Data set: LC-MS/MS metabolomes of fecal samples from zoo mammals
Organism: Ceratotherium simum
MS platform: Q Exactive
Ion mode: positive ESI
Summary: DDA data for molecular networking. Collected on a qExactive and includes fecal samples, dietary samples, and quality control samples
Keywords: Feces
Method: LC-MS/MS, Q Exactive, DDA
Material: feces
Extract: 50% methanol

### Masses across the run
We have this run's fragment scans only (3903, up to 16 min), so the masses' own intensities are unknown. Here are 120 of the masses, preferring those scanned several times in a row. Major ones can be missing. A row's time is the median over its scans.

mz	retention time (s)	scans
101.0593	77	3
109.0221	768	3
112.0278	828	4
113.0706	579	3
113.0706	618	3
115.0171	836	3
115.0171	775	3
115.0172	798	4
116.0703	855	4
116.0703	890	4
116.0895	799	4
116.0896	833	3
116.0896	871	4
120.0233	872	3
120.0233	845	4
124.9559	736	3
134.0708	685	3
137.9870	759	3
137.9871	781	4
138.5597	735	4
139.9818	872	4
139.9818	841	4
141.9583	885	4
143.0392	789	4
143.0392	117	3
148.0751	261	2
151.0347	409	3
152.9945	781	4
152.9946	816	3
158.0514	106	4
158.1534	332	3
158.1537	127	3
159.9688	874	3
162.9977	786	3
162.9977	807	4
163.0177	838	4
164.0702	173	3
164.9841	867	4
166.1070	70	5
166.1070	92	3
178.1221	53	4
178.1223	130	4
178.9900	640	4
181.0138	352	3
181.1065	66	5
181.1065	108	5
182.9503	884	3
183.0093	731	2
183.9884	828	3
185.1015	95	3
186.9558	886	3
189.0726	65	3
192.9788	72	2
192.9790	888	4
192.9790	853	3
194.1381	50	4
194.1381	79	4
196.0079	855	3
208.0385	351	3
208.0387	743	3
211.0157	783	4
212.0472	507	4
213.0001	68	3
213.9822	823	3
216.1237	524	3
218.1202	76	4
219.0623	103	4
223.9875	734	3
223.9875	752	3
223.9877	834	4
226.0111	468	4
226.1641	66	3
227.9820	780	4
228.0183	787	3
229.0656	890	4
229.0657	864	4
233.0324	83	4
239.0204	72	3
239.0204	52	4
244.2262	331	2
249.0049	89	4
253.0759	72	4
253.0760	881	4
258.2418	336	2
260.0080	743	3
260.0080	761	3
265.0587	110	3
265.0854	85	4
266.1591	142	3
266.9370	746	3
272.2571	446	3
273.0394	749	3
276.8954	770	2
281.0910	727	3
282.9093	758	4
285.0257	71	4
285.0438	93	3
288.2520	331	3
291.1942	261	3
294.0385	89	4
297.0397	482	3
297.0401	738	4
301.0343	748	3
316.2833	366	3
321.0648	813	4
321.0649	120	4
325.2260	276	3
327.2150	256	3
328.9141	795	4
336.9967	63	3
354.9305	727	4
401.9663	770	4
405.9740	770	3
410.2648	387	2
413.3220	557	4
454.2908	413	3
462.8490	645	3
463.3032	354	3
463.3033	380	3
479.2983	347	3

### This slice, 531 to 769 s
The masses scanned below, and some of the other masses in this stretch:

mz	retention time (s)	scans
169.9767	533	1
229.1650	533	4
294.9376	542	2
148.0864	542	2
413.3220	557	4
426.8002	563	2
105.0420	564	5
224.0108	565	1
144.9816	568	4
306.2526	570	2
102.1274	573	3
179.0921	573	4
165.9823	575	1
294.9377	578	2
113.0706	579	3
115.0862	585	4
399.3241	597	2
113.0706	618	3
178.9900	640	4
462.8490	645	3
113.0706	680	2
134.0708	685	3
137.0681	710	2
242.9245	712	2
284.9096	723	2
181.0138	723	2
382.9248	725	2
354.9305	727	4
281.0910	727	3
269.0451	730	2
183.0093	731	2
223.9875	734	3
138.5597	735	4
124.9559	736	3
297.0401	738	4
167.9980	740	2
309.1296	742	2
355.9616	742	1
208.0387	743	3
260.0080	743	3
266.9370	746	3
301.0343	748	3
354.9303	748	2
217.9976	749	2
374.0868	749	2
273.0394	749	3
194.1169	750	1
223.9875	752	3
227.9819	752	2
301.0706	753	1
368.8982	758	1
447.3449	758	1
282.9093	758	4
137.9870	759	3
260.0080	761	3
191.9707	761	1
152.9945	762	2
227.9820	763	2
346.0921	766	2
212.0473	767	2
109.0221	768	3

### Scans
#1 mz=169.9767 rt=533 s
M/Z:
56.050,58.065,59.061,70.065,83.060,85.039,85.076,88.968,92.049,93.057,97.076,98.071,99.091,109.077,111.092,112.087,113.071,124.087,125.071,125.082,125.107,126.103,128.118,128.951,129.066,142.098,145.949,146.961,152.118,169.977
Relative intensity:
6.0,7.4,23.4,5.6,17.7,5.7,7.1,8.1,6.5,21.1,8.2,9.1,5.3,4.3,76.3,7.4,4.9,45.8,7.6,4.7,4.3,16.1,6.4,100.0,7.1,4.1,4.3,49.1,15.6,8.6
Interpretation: Likely inorganic or metal-containing ion. A better scan would help confirm this. (p = 0.78)

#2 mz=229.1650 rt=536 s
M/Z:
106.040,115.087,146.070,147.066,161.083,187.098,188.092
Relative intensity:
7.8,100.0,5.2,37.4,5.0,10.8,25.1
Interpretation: The ion is C10H21N4O2+. A better scan would help confirm this. (p = 0.92).
Peaks: 106.040: C5H4N3+; 115.087: C5H11N2O+

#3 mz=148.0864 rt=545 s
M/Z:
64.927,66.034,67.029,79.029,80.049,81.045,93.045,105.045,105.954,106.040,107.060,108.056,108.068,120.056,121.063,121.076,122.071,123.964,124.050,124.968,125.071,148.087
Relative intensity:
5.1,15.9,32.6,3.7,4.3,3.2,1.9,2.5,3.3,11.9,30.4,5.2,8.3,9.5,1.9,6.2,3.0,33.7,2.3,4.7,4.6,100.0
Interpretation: The ion is C8H10N3+. (p = 0.93).
Peaks: 66.034: C4H4N+ loss of C4H6N2; 67.029: C3H3N2+ loss of C5H7N; 79.029: C4H3N2+ loss of C4H7N; 80.049: C5H6N+ loss of C3H4N2; 81.045: C4H5N2+ loss of C4H5N; 93.045: C5H5N2+ loss of C3H5N; 105.045: C6H5N2+ loss of C2H5N; 106.040: C5H4N3+ loss of C3H6; 107.060: C6H7N2+ loss of C2H3N; 108.056: C5H6N3+ loss of C3H4; 108.068: C6H8N2+•; 120.056: C6H6N3+ loss of C2H4; 121.076: C7H9N2+ loss of HCN; 122.071: C6H8N3+ loss of C2H2; 148.087: C8H10N3+ (precursor)

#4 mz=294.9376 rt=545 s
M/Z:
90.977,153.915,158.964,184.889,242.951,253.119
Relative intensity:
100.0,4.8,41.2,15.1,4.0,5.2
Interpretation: Likely salt cluster ion. (p = 0.80)

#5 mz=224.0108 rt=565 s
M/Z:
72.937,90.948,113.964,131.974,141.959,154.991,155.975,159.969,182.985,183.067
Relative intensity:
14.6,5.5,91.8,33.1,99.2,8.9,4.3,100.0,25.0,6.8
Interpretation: Likely inorganic or metal-containing ion. (p = 0.80)

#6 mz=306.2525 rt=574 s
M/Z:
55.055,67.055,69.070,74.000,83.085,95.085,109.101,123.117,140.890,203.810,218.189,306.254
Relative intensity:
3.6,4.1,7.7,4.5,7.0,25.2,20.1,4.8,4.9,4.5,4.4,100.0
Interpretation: Likely formula C18H31N3O ([M+H]+, ion C18H32N3O+). (p = 0.74).
Peaks: 55.055: C4H7+; 67.055: C5H7+; 69.070: C5H9+; 83.085: C6H11+; 95.085: C7H11+; 109.101: C8H13+; 123.117: C9H15+; 306.254: C18H32N3O+ (precursor)
Structure candidates for C18H31N3O [M+H]+, most likely first: octadeca-9,12-dienoyl azide, CCCCCC=CCC=CCCCCCCCC(=O)N=[N+]=[N-] 12%; none of these 88%

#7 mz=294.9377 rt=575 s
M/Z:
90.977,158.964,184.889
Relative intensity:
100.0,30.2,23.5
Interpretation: Likely salt cluster ion. (p = 0.80)

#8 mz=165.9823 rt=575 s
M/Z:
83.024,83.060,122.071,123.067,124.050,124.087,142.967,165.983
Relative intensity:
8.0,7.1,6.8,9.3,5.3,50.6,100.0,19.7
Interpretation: No annotation.

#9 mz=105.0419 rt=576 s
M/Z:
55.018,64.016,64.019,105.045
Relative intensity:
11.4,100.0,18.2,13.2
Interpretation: Best ion formula, uncertain: C4H6N2Na+. A better scan would help confirm this. (p = 0.88).
Peaks: 64.016: C2H3NNa+ loss of C2H3N; 64.019: C4H2N+

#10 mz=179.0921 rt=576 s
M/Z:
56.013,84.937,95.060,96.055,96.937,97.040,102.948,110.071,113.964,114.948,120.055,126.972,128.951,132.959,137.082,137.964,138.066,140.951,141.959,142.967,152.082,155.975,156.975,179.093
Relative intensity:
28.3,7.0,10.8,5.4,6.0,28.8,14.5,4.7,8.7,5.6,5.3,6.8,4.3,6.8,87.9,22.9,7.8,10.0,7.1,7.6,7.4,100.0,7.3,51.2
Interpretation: The ion is C8H11N4O+. A better scan would help confirm this. (p = 0.96).
Peaks: 56.013: C2H2NO+; 95.060: C5H7N2+ loss of C3H4N2O; 96.055: C4H6N3+ loss of C4H5NO; 97.040: C4H5N2O+ loss of C4H6N2; 110.071: C5H8N3+ loss of C3H3NO; 120.055: C6H6N3+ loss of C2H5NO; 137.082: C6H9N4+ loss of C2H2O; 138.066: C6H8N3O+ loss of C2H3N; 152.082: C7H10N3O+ loss of HCN; 179.093: C8H11N4O+ (precursor)

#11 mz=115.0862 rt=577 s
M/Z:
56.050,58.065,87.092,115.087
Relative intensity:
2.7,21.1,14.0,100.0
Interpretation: Tentatively 1,3-Dimethyl-2-imidazolidinone, CN1CCN(C)C1=O (C5H10N2O, [M+H]+). (p = 0.68).
Peaks: 56.050: C3H6N+ loss of C2H5NO; 58.065: C3H8N+ loss of C2H3NO; 87.092: C4H11N2+ loss of CO; 115.087: C5H11N2O+ (precursor)
Structure candidates for C5H10N2O [M+H]+, most likely first: 1,3-Dimethyl-2-imidazolidinone, CN1CCN(C)C1=O 68%; 1-methylpiperazin-2-one, CN1CCNCC1=O 7%; none of these 25%

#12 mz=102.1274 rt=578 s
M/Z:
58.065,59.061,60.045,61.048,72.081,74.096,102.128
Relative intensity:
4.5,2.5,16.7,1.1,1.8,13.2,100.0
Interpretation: The ion is C6H16N+. (p = 0.99). Likely class: Organonitrogen compounds.
Peaks: 58.065: C3H8N+ loss of C3H8; 72.081: C4H10N+ loss of C2H6; 74.096: C4H12N+ loss of C2H4; 102.128: C6H16N+ (precursor)

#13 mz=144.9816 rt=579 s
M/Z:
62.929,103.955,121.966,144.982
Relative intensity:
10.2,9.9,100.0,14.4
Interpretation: Likely inorganic or metal-containing ion. (p = 0.80)

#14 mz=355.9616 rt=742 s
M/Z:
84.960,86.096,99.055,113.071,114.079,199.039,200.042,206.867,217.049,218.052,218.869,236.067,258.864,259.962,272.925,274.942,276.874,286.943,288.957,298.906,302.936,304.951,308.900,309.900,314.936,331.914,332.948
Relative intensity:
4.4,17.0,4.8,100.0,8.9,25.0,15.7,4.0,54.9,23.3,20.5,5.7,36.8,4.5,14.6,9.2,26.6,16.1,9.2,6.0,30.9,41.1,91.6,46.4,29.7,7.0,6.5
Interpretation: Likely inorganic or metal-containing ion. (p = 0.80)

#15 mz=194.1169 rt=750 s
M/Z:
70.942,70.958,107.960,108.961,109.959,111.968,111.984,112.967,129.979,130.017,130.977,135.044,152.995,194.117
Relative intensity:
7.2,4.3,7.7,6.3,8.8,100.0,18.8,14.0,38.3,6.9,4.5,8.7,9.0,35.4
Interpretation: Best ion formula, uncertain: C11H16NO2+. Some main peaks are unassigned, so the spectrum may be mixed.

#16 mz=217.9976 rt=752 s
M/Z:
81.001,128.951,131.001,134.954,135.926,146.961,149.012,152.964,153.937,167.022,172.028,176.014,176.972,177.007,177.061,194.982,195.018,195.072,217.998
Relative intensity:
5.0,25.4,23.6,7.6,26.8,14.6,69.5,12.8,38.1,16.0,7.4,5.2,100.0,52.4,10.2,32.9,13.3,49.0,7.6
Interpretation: Likely inorganic or metal-containing ion. A better scan would help confirm this. (p = 0.78)

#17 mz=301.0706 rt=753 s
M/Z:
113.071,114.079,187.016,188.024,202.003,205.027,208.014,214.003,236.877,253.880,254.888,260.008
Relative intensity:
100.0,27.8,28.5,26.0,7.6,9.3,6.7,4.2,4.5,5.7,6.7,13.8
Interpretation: Fragments with one fitting formula: 113.071 C5H9N2O+. Ranked ion formulas (unconfirmed): C9H13N6O4S+, score 0.10.

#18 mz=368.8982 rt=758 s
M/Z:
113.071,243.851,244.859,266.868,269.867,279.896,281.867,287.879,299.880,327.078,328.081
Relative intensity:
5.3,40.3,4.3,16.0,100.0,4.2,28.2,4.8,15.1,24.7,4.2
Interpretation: Likely inorganic or metal-containing ion. (p = 0.80)

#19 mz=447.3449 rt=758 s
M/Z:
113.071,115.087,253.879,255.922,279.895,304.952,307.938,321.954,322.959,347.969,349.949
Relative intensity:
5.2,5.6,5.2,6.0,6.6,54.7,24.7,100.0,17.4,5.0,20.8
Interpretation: Fragments with one fitting formula: 115.087 C5H11N2O+, 113.071 C5H9N2O+.

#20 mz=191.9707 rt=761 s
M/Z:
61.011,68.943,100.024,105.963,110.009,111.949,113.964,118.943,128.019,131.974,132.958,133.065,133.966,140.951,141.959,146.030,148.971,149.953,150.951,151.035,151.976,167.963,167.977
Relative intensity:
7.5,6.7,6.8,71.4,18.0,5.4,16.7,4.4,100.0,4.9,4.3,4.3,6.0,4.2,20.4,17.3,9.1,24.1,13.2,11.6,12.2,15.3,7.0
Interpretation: Likely inorganic or metal-containing ion. (p = 0.80)

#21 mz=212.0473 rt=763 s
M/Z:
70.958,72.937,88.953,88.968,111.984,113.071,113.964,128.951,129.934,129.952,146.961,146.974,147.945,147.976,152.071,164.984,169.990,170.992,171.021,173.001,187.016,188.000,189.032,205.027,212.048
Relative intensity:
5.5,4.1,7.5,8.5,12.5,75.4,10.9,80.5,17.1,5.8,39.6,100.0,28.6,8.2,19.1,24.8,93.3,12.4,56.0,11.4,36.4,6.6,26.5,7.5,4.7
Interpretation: Likely iron adduct ion: FeC7H14N3O+. (p = 0.94)

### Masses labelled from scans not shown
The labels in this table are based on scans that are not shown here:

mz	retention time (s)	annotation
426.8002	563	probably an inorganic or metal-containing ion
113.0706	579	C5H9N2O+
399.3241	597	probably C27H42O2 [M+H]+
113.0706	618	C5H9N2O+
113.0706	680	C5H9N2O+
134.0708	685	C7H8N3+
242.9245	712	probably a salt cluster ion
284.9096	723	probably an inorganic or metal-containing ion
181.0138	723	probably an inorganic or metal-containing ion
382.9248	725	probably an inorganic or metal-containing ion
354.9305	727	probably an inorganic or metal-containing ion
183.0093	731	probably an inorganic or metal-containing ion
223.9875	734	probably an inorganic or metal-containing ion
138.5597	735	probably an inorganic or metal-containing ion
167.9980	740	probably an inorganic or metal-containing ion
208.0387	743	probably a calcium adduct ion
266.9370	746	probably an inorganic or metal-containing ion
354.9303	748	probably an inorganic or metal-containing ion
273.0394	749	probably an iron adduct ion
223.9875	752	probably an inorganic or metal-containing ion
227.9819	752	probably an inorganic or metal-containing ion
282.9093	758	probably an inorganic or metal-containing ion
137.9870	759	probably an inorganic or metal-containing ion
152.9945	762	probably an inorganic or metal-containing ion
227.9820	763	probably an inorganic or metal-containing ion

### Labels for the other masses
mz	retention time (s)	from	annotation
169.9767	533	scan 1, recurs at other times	probably an inorganic or metal-containing ion (perhaps background, or a peak's tail)
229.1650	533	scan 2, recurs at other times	probably C10H21N4O2+ (perhaps background, or a peak's tail)
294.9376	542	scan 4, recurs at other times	probably a salt cluster ion (perhaps background, or a peak's tail)
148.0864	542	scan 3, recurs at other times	C8H10N3+ (perhaps background, or a peak's tail)
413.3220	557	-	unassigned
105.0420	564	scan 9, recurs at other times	tentatively C4H6N2Na+ (perhaps background, or a peak's tail)
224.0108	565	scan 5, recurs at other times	probably an inorganic or metal-containing ion (perhaps background, or a peak's tail)
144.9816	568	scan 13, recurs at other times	probably an inorganic or metal-containing ion (perhaps background, or a peak's tail)
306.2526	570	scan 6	probably C18H31N3O [M+H]+
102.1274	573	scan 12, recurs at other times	C6H16N+ (perhaps background, or a peak's tail)
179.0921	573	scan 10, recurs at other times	probably C8H11N4O+ (perhaps background, or a peak's tail)
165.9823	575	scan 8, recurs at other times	unassigned (perhaps background, or a peak's tail)
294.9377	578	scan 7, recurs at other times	probably a salt cluster ion (perhaps background, or a peak's tail)
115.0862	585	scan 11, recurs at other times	tentatively 1,3-Dimethyl-2-imidazolidinone, C5H10N2O [M+H]+ (perhaps background, or a peak's tail)
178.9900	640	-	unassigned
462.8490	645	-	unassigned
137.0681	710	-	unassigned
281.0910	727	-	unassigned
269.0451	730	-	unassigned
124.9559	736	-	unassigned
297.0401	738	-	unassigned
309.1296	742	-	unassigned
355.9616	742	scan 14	probably an inorganic or metal-containing ion
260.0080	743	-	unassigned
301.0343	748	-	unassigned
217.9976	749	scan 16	probably an inorganic or metal-containing ion
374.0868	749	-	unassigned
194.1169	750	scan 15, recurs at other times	tentatively C11H16NO2+ (the spectrum may be mixed) (perhaps background, or a peak's tail)
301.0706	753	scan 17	unassigned
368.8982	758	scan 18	probably an inorganic or metal-containing ion
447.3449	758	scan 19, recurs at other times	unassigned (perhaps background, or a peak's tail)
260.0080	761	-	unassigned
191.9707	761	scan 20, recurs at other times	probably an inorganic or metal-containing ion (perhaps background, or a peak's tail)
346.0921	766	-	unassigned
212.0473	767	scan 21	probably an iron adduct ion
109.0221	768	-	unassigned